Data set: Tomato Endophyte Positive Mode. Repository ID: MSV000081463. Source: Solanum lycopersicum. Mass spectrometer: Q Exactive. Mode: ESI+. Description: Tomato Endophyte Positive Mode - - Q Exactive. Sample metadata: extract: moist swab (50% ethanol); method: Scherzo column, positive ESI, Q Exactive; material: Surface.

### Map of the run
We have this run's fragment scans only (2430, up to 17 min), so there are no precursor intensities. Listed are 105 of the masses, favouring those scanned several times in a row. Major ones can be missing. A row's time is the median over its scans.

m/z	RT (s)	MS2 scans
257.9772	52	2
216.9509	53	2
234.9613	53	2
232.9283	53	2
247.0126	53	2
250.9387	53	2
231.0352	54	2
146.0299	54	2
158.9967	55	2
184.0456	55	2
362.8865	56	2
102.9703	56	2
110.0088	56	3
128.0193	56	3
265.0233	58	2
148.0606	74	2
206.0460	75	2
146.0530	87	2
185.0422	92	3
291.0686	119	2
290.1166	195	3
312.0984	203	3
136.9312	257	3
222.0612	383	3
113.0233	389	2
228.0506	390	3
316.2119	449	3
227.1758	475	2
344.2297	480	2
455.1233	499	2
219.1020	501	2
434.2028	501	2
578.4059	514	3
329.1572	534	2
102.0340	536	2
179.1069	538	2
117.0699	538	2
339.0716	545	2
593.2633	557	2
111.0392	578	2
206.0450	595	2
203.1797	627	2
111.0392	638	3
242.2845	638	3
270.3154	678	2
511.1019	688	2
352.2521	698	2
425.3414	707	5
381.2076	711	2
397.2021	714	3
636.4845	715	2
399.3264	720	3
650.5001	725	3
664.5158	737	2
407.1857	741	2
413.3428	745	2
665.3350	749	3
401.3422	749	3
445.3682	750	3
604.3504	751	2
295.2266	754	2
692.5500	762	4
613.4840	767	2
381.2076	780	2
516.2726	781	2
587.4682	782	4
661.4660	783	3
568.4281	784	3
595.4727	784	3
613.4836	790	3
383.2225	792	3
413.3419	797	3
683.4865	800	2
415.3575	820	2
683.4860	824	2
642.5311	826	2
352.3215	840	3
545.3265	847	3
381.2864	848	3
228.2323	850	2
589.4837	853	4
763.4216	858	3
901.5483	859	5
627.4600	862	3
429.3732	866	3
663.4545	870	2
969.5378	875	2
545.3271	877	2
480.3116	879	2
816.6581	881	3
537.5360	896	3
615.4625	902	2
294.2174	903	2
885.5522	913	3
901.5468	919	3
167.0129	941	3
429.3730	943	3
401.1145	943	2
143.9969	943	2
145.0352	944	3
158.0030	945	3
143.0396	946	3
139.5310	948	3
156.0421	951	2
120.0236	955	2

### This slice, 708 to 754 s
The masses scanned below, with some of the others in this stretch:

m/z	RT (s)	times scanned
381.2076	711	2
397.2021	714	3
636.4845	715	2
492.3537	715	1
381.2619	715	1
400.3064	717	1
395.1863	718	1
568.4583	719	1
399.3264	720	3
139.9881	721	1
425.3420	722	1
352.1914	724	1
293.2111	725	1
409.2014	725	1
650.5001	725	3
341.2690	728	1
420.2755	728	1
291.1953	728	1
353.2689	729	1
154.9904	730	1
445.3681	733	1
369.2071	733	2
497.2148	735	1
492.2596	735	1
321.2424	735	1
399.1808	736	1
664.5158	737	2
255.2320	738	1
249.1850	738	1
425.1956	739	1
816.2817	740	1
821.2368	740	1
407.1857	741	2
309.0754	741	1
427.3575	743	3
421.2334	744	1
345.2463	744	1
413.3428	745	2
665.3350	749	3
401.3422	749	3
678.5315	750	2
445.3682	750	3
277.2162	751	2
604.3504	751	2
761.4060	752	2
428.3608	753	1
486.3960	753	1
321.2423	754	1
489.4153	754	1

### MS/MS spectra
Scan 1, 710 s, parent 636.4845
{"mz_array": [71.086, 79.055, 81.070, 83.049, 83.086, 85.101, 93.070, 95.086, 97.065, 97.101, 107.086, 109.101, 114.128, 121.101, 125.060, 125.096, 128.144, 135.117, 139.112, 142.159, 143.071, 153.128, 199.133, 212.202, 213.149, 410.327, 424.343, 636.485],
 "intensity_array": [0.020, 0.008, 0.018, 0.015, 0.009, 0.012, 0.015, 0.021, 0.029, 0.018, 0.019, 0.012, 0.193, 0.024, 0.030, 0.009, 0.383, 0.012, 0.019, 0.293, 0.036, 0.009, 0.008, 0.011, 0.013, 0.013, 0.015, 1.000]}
Formula candidates: C37H66NO7+ 0.77. Assuming C37H66NO7+: assigned ions: 143.071 C7H11O3+, 142.159 C9H20N+, 139.112 C9H15O+, 128.144 C8H18N+, 125.060 C7H9O2+, 121.101 C9H13+, 114.128 C7H16N+, 107.086 C8H11+, 97.101 C7H13+, 97.065 C6H9O+, 95.086 C7H11+, 81.070 C6H9+, 71.086 C5H11+.

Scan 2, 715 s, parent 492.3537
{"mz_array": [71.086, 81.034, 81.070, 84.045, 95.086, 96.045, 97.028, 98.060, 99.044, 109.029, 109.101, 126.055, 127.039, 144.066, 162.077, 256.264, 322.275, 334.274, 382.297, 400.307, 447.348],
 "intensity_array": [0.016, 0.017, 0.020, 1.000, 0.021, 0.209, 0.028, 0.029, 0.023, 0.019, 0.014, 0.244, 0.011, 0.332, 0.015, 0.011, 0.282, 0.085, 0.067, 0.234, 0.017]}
C25H50NO8+; most likely C25H49NO8 as [M+H]+. No structure assigned.
Peak formulas, by exact mass:
  84.045 = C4H6NO+
  96.045 = C5H6NO+
  126.055 = C6H8NO2+
  144.066 = C6H10NO3+
  382.297 = C22H40NO4+
  400.307 = C22H42NO5+ loss of C3H8O3
Structure candidates for C25H49NO8 [M+H]+, most likely first:
  CCCCCCCCCCCCCCCC(=O)NC1C(OCC(O)CO)OC(CO)C(O)C1O (in silico) 17%
  something else 83%

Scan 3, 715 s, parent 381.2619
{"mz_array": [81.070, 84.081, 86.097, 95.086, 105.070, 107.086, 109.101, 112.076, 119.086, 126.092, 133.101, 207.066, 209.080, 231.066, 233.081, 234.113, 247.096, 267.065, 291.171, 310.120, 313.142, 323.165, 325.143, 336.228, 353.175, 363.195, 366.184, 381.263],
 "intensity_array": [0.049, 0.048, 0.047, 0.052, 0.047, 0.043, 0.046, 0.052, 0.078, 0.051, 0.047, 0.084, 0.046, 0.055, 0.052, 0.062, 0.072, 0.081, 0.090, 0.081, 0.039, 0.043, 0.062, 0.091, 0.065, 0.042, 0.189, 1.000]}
By mass alone: 133.101 C10H13+, 126.092 C7H12NO+, 119.086 C9H11+, 112.076 C6H10NO+, 109.101 C8H13+, 107.086 C8H11+, 105.070 C8H9+, 95.086 C7H11+, 86.097 C5H12N+, 84.081 C5H10N+, 81.070 C6H9+.

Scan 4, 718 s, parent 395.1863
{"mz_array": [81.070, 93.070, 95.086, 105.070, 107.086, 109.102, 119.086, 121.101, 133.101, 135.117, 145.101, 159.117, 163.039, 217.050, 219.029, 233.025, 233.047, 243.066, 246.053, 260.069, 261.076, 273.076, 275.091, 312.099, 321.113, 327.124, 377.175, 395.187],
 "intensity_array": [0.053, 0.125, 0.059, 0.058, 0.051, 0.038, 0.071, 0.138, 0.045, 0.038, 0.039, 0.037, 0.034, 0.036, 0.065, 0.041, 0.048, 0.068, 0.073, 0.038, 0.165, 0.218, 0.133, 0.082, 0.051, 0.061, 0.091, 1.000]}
The ion is best explained as C24H27O5+.
Peak formulas, by exact mass:
  81.070 = C6H9+
  93.070 = C7H9+
  95.086 = C7H11+
  105.070 = C8H9+
  107.086 = C8H11+
  109.102 = C8H13+
  119.086 = C9H11+
  121.101 = C9H13+
  133.101 = C10H13+
  135.117 = C10H15+
  145.101 = C11H13+
  159.117 = C12H15+
  163.039 = C9H7O3+
  217.050 = C12H9O4+
  219.029 = C11H7O5+
  243.066 = C14H11O4+
  246.053 = C13H10O5+•
  260.069 = C14H12O5+•
  261.076 = C14H13O5+
  273.076 = C15H13O5+
  275.091 = C15H15O5+
  312.099 = C18H16O5+•
  321.113 = C20H17O4+ loss of C4H10O
  327.124 = C19H19O5+ loss of C5H8
  377.175 = C24H25O4+ loss of H2O
  395.187 = C24H27O5+ (precursor)

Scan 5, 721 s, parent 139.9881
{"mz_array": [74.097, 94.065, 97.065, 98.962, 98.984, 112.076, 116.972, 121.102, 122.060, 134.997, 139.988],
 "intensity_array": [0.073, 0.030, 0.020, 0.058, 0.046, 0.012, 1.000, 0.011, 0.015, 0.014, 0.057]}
Reads as inorganic or metal-containing ion.

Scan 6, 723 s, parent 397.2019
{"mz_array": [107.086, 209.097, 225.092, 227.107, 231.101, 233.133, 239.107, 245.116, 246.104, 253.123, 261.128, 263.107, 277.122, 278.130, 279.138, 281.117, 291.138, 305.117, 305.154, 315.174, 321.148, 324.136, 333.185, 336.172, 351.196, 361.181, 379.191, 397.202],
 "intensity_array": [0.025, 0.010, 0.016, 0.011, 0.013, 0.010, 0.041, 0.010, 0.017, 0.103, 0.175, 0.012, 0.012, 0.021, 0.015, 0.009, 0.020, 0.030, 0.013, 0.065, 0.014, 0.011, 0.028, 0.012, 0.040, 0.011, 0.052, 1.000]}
Ion formula probably C24H29O5+. This scan alone may not settle the call.
Peak formulas, by exact mass:
  107.086 = C8H11+
  209.097 = C15H13O+
  225.092 = C15H13O2+
  227.107 = C15H15O2+
  231.101 = C14H15O3+
  233.133 = C18H17+
  239.107 = C16H15O2+
  253.123 = C17H17O2+
  261.128 = C19H17O+
  263.107 = C18H15O2+
  277.122 = C19H17O2+
  278.130 = C19H18O2+•
  279.138 = C19H19O2+
  281.117 = C18H17O3+
  291.138 = C20H19O2+
  305.154 = C21H21O2+ loss of C3H8O3
  315.174 = C23H23O+
  321.148 = C21H21O3+ loss of C3H8O2
  333.185 = C23H25O2+ loss of CH2O2 + H2O
  351.196 = C23H27O3+ loss of CH2O2
  361.181 = C24H25O3+ loss of 2 H2O
  379.191 = C24H27O4+ loss of H2O
  397.202 = C24H29O5+ (precursor)

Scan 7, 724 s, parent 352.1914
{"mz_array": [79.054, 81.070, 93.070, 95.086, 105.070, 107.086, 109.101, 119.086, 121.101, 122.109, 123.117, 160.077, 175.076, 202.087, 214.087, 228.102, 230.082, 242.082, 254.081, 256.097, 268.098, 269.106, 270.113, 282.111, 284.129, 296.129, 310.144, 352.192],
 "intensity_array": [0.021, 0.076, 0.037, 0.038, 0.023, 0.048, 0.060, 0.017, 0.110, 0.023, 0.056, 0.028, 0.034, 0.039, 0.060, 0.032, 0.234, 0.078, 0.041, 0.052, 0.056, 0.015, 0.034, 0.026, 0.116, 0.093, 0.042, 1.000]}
Reads as metal adduct ion.

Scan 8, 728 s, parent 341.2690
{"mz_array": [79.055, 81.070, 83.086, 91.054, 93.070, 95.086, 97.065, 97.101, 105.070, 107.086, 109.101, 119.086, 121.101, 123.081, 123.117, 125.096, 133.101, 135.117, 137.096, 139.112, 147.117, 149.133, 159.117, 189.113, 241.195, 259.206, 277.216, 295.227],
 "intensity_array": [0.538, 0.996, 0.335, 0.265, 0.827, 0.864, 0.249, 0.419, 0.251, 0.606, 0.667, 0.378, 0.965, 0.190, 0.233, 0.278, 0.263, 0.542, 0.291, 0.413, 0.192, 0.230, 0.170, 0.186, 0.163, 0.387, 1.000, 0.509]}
A weak lead: FA 18:2;O2 ethyl ester, C20H36O4, [M+H]+.
Peak formulas, by exact mass:
  79.055 = C6H7+
  81.070 = C6H9+
  83.086 = C6H11+
  91.054 = C7H7+
  93.070 = C7H9+
  95.086 = C7H11+
  97.065 = C6H9O+
  97.101 = C7H13+
  105.070 = C8H9+
  107.086 = C8H11+
  109.101 = C8H13+
  119.086 = C9H11+
  121.101 = C9H13+
  123.081 = C8H11O+
  123.117 = C9H15+
  125.096 = C8H13O+
  133.101 = C10H13+
  135.117 = C10H15+
  137.096 = C9H13O+
  139.112 = C9H15O+
  147.117 = C11H15+
  149.133 = C11H17+
  159.117 = C12H15+
  189.113 = C9H17O4+
  241.195 = C18H25+
  259.206 = C18H27O+
  277.216 = C18H29O2+
  295.227 = C18H31O3+ loss of C2H6O

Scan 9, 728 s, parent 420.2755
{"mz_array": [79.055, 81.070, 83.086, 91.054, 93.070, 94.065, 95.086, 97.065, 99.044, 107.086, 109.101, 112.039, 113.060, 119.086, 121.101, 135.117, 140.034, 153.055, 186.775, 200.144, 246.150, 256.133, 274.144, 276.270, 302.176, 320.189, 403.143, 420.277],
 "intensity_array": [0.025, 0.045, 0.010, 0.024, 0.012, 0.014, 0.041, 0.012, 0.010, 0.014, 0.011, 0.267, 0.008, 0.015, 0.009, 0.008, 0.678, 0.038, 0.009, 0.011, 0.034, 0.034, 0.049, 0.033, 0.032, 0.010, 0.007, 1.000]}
The ion is C24H38NO5+.
Peak formulas, by exact mass:
  81.070 = C6H9+
  95.086 = C7H11+
  112.039 = C5H6NO2+
  140.034 = C6H6NO3+
  153.055 = C8H9O3+
  246.150 = C15H20NO2+
  274.144 = C16H20NO3+
  276.270 = C19H34N+
  302.176 = C18H24NO3+
  420.277 = C24H38NO5+ (precursor)

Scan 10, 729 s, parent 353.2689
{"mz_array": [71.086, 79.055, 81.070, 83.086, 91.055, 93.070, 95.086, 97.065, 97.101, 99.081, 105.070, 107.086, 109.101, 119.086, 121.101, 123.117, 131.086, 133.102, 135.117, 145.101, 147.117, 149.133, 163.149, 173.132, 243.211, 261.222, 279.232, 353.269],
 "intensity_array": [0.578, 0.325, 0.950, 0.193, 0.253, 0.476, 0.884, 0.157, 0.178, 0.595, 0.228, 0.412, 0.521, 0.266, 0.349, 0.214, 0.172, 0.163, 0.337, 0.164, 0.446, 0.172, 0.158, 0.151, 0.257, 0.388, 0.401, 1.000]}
C21H37O4+; most likely C21H38O5 as [M+H-H2O]+. No structure assigned.
Peak formulas, by exact mass:
  71.086 = C5H11+
  79.055 = C6H7+
  81.070 = C6H9+
  83.086 = C6H11+
  91.055 = C7H7+
  93.070 = C7H9+
  95.086 = C7H11+
  97.065 = C6H9O+
  97.101 = C7H13+
  99.081 = C6H11O+
  105.070 = C8H9+
  107.086 = C8H11+
  109.101 = C8H13+
  119.086 = C9H11+
  121.101 = C9H13+
  123.117 = C9H15+
  131.086 = C10H11+
  133.102 = C10H13+
  135.117 = C10H15+
  145.101 = C11H13+
  147.117 = C11H15+
  149.133 = C11H17+
  163.149 = C12H19+
  173.132 = C13H17+
  243.211 = C18H27+
  261.222 = C18H29O+ loss of C3H8O3
  279.232 = C18H31O2+ loss of C3H6O2
  353.269 = C21H37O4+ (precursor)

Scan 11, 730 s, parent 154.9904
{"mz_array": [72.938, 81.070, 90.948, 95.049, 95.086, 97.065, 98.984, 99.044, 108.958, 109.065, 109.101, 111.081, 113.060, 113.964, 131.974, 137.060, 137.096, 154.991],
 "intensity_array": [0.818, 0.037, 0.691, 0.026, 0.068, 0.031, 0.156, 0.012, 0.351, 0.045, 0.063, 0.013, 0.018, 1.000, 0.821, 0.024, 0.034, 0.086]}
Reads as inorganic or metal-containing ion.

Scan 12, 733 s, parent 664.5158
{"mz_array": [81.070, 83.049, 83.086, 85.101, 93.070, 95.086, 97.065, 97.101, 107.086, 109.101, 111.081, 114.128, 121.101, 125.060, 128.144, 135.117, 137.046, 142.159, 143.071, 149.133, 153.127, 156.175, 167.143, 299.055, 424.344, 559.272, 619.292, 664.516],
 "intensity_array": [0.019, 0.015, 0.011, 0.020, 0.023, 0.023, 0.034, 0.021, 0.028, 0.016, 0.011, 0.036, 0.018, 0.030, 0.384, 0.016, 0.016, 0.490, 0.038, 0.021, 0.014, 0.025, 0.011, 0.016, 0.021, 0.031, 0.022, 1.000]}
Formula candidates: C39H70NO7+ 0.73. Top candidate: [M+H]+ of C39H69NO7. Assuming C39H70NO7+: assigned ions: 424.344 C25H46NO4+, 156.175 C10H22N+, 149.133 C11H17+, 143.071 C7H11O3+, 142.159 C9H20N+, 128.144 C8H18N+, 125.060 C7H9O2+, 114.128 C7H16N+, 107.086 C8H11+, 97.101 C7H13+, 97.065 C6H9O+, 95.086 C7H11+, 93.070 C7H9+, 85.101 C6H13+.

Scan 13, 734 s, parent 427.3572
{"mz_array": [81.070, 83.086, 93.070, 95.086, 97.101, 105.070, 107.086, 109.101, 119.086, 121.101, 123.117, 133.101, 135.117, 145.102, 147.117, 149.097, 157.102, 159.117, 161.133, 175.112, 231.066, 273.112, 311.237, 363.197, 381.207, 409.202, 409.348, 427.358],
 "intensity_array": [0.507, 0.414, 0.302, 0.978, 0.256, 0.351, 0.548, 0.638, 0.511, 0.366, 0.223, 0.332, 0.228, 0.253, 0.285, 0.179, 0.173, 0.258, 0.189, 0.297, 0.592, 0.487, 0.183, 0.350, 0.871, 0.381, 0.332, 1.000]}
C29H47O2+; most likely C29H46O2 as [M+H]+. No structure assigned.
Peak formulas, by exact mass:
  81.070 = C6H9+
  83.086 = C6H11+
  93.070 = C7H9+
  95.086 = C7H11+
  97.101 = C7H13+
  105.070 = C8H9+
  107.086 = C8H11+
  109.101 = C8H13+
  119.086 = C9H11+
  121.101 = C9H13+
  123.117 = C9H15+
  133.101 = C10H13+
  135.117 = C10H15+
  145.102 = C11H13+
  147.117 = C11H15+
  149.097 = C10H13O+
  157.102 = C12H13+
  159.117 = C12H15+
  161.133 = C12H17+
  175.112 = C12H15O+
  311.237 = C22H31O+
  409.348 = C29H45O+ loss of H2O
  427.358 = C29H47O2+ (precursor)
Structure candidates for C29H46O2 [M+H]+, most likely first:
  7-Oxostigmasterol, CCC(C=CC(C)C1CCC2C3C(=O)C=C4CC(O)CCC4(C)C3CCC12C)C(C)C 6%
  C=C(CCC(CC)C(C)C)C1CCC2C3=CC(=O)C4CC(O)CCC4(C)C3CCC12C 4%
  something else 90%

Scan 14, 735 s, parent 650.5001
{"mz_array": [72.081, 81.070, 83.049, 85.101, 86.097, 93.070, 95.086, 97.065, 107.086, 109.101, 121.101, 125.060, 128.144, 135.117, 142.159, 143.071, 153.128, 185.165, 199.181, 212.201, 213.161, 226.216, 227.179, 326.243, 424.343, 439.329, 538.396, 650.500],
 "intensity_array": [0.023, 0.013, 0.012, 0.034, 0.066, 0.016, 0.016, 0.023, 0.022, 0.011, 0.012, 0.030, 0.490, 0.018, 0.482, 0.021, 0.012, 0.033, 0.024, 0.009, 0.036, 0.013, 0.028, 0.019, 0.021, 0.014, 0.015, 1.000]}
By mass alone: 142.159 C9H20N+, 128.144 C8H18N+, 125.060 C7H9O2+, 86.097 C5H12N+, 85.101 C6H13+.

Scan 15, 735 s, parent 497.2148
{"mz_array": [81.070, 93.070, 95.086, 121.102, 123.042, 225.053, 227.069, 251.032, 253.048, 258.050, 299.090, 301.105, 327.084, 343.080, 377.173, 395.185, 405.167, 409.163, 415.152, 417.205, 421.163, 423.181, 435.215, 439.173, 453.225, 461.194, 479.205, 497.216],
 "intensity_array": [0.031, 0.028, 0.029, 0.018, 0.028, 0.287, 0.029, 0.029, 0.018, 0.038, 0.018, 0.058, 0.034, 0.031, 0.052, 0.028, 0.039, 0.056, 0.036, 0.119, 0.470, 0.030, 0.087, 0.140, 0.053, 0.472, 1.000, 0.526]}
Ion formula probably C26H34NaO8+.
Peak formulas, by exact mass:
  225.053 = C12H10NaO3+
  301.105 = C15H18NaO5+
  377.173 = C22H26NaO4+
  417.205 = C25H30NaO4+ loss of CH4O4
  435.215 = C25H32NaO5+ loss of CH2O3
  439.173 = C23H28NaO7+ loss of C3H6O
  453.225 = C25H34NaO6+ loss of CO2
  479.205 = C26H32NaO7+ loss of H2O
  497.216 = C26H34NaO8+ (precursor)

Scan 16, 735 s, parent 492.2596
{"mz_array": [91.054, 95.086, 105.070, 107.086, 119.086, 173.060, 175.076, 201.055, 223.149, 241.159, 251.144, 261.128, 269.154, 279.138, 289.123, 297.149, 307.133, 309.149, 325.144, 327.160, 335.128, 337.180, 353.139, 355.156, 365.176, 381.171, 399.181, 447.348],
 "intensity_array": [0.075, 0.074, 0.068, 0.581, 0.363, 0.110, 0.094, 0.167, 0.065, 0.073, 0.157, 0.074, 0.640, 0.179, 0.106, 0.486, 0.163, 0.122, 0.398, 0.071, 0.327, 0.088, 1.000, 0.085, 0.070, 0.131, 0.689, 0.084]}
Ion formula probably C26H38NO8+.
Peak formulas, by exact mass:
  91.054 = C7H7+
  95.086 = C7H11+
  105.070 = C8H9+
  107.086 = C8H11+
  119.086 = C9H11+
  173.060 = C11H9O2+
  175.076 = C11H11O2+
  201.055 = C12H9O3+
  223.149 = C17H19+
  241.159 = C17H21O+
  251.144 = C18H19O+
  261.128 = C19H17O+
  269.154 = C18H21O2+
  297.149 = C19H21O3+
  327.160 = C20H23O4+
  365.176 = C23H25O4+
  381.171 = C23H25O5+
  399.181 = C23H27O6+

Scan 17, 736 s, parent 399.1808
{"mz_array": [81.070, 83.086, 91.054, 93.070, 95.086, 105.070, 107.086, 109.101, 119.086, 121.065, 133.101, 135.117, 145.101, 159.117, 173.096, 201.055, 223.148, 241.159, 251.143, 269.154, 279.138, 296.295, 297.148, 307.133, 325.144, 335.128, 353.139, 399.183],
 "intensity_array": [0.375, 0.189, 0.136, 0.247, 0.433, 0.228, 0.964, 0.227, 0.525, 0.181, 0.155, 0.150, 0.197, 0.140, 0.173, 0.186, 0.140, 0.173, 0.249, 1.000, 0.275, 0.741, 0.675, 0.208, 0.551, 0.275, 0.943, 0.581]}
Formula candidates: C23H27O6+ 0.78. Assuming C23H27O6+: assigned ions: 353.139 C21H21O5+, 335.128 C21H19O4+, 325.144 C20H21O4+, 307.133 C20H19O3+, 297.148 C19H21O3+, 279.138 C19H19O2+, 269.154 C18H21O2+, 251.143 C18H19O+, 241.159 C17H21O+, 223.148 C17H19+, 201.055 C12H9O3+, 173.096 C12H13O+, 159.117 C12H15+, 145.101 C11H13+, 135.117 C10H15+, 133.101 C10H13+, 121.065 C8H9O+, 119.086 C9H11+, 109.101 C8H13+, 107.086 C8H11+, 105.070 C8H9+, 95.086 C7H11+, 93.070 C7H9+, 91.054 C7H7+, 83.086 C6H11+, 81.070 C6H9+. Neutral losses: C2H6O to 353.139, C6H8O6 to 223.148.

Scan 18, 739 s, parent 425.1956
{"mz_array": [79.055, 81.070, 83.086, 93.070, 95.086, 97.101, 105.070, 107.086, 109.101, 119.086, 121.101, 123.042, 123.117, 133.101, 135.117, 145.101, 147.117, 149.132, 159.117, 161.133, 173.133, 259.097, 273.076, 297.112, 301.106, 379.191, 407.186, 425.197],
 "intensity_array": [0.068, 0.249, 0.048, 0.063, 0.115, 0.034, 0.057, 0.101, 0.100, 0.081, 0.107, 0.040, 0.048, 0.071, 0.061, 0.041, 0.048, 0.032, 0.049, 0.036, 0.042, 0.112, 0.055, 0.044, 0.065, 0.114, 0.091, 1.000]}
The ion is C25H29O6+.
Peak formulas, by exact mass:
  79.055 = C6H7+
  81.070 = C6H9+
  83.086 = C6H11+
  93.070 = C7H9+
  95.086 = C7H11+
  97.101 = C7H13+
  105.070 = C8H9+
  107.086 = C8H11+
  109.101 = C8H13+
  119.086 = C9H11+
  121.101 = C9H13+
  123.117 = C9H15+
  133.101 = C10H13+
  135.117 = C10H15+
  145.101 = C11H13+
  147.117 = C11H15+
  149.132 = C11H17+
  159.117 = C12H15+
  161.133 = C12H17+
  173.133 = C13H17+
  259.097 = C15H15O4+
  273.076 = C15H13O5+
  297.112 = C18H17O4+
  301.106 = C17H17O5+
  379.191 = C24H27O4+ loss of CH2O2
  407.186 = C25H27O5+ loss of H2O
  425.197 = C25H29O6+ (precursor)

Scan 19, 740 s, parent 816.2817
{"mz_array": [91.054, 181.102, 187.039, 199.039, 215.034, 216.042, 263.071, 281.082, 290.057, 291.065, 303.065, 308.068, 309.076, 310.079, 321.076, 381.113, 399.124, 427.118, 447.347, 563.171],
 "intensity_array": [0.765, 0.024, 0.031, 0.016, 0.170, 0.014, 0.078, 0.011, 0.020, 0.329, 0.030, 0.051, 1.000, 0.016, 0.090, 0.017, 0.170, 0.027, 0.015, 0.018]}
Ion formula probably C50H42NO10+.
Peak formulas, by exact mass:
  91.054 = C7H7+
  215.034 = C12H7O4+
  263.071 = C17H11O3+
  291.065 = C18H11O4+
  309.076 = C18H13O5+
  321.076 = C19H13O5+
  399.124 = C25H19O5+
Structure candidates for C50H38O10 [M+NH4]+, most likely first:
  O=C(Cc1ccccc1)Oc1c(OC(=O)Cc2ccccc2)c(-c2ccc(O)cc2)c(OC(=O)Cc2ccccc2)c(OC(=O)Cc2ccccc2)c1-c1ccc(O)cc1 45%
  something else 55%

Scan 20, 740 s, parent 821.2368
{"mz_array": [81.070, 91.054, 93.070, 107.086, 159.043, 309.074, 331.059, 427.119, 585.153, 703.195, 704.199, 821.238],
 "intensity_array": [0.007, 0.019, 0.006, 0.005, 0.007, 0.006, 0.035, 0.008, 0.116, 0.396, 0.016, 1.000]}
[M+Na]+ of C50H38O10; a weak lead is O=C(Cc1ccccc1)Oc1c(OC(=O)Cc2ccccc2)c(-c2ccc(O)cc2)c(OC(=O)Cc2ccccc2)c(OC(=O)Cc2ccccc2)c1-c1ccc(O)cc1 or something close to it.
Peak formulas, by exact mass:
  91.054 = C7H7+
  821.238 = C50H38NaO10+ (precursor)
Structure candidates for C50H38O10 [M+Na]+, most likely first:
  O=C(Cc1ccccc1)Oc1c(OC(=O)Cc2ccccc2)c(-c2ccc(O)cc2)c(OC(=O)Cc2ccccc2)c(OC(=O)Cc2ccccc2)c1-c1ccc(O)cc1 39%
  O=C(Cc1ccccc1)Oc1ccc(-c2c(O)c(OC(=O)Cc3ccccc3)c(-c3ccc(O)cc3)c(OC(=O)Cc3ccccc3)c2OC(=O)Cc2ccccc2)cc1 (in silico) 3%
  something else 58%

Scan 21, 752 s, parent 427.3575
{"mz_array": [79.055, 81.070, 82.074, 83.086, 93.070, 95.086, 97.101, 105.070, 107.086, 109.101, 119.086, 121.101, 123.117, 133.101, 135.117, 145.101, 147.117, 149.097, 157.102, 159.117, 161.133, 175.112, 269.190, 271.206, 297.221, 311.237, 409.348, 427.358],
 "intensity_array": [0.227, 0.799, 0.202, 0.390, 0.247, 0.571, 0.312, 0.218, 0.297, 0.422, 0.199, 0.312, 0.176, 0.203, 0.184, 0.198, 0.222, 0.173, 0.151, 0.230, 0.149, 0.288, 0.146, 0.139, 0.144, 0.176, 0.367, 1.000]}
The ion is C29H47O2+.
Peak formulas, by exact mass:
  79.055 = C6H7+
  81.070 = C6H9+
  83.086 = C6H11+
  93.070 = C7H9+
  95.086 = C7H11+
  97.101 = C7H13+
  105.070 = C8H9+
  107.086 = C8H11+
  109.101 = C8H13+
  119.086 = C9H11+
  121.101 = C9H13+
  123.117 = C9H15+
  133.101 = C10H13+
  135.117 = C10H15+
  145.101 = C11H13+
  147.117 = C11H15+
  149.097 = C10H13O+
  157.102 = C12H13+
  159.117 = C12H15+
  161.133 = C12H17+
  175.112 = C12H15O+
  269.190 = C19H25O+
  271.206 = C19H27O+
  297.221 = C21H29O+
  311.237 = C22H31O+
  409.348 = C29H45O+ loss of H2O
  427.358 = C29H47O2+ (precursor)
Structure candidates for C29H46O2 [M+H]+, most likely first:
  6-Hydroxystigmasta-4,22-dien-3-one, CCC(C=CC(C)C1CCC2C3CC(O)C4=CC(=O)CCC4(C)C3CCC12C)C(C)C 11%
  7-Oxostigmasterol, CCC(C=CC(C)C1CCC2C3C(=O)C=C4CC(O)CCC4(C)C3CCC12C)C(C)C 7%
  something else 82%

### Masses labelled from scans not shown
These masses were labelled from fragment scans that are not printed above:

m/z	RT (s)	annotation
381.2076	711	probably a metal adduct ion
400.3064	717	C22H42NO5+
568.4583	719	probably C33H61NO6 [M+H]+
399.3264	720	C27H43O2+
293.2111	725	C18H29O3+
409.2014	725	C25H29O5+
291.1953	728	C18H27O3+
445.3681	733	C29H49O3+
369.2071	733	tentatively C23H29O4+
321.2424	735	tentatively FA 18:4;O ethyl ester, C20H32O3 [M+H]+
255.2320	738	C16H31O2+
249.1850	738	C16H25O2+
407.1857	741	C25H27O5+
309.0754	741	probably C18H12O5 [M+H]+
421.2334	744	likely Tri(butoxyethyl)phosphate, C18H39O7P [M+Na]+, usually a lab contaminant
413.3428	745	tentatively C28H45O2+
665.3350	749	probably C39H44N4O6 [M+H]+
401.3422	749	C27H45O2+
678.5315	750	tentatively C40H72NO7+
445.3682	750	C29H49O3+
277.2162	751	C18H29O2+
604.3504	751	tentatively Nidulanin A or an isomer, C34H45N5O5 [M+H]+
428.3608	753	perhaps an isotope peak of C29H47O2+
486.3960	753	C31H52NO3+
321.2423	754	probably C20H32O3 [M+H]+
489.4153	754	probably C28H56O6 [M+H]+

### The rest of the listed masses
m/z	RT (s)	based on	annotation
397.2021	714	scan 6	tentatively C24H29O5+
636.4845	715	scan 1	no label
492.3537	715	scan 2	probably C25H49NO8 [M+H]+
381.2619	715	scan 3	no label
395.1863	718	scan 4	C24H27O5+
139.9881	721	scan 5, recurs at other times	probably an inorganic or metal-containing ion (perhaps background, or a peak's tail)
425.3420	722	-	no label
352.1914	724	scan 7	probably a metal adduct ion
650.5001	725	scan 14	no label
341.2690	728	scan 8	tentatively FA 18:2;O2 ethyl ester, C20H36O4 [M+H]+
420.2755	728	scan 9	C24H38NO5+
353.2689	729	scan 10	probably C21H38O5 [M+H-H2O]+
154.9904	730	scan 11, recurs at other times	probably an inorganic or metal-containing ion (perhaps background, or a peak's tail)
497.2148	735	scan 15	tentatively C26H34NaO8+
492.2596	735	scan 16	tentatively C26H38NO8+
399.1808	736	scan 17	no label
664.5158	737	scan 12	no label
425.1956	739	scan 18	C25H29O6+
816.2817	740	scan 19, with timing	probably [M+NH4]+ of the molecule that gives 821.2368 (C50H38O10)
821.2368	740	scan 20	tentatively O=C(Cc1ccccc1)Oc1c(OC(=O)Cc2ccccc2)c(-c2ccc(O)cc2)c(OC(=O)Cc2ccccc2)c(OC(=O)Cc2ccccc2)c1-c1ccc(O)cc1 or an isomer, C50H38O10 [M+Na]+
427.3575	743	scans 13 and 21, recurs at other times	probably C29H46O2 [M+H]+ (perhaps background, or a peak's tail)
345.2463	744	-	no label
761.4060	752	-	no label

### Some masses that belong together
- At 740 s, 2 masses probably come from one molecule, tentatively O=C(Cc1ccccc1)Oc1c(OC(=O)Cc2ccccc2)c(-c2ccc(O)cc2)c(OC(=O)Cc2ccccc2)c(OC(=O)Cc2ccccc2)c1-c1ccc(O)cc1 or an isomer (C50H38O10): 821.2368 [M+Na]+ and 816.2817 [M+NH4]+.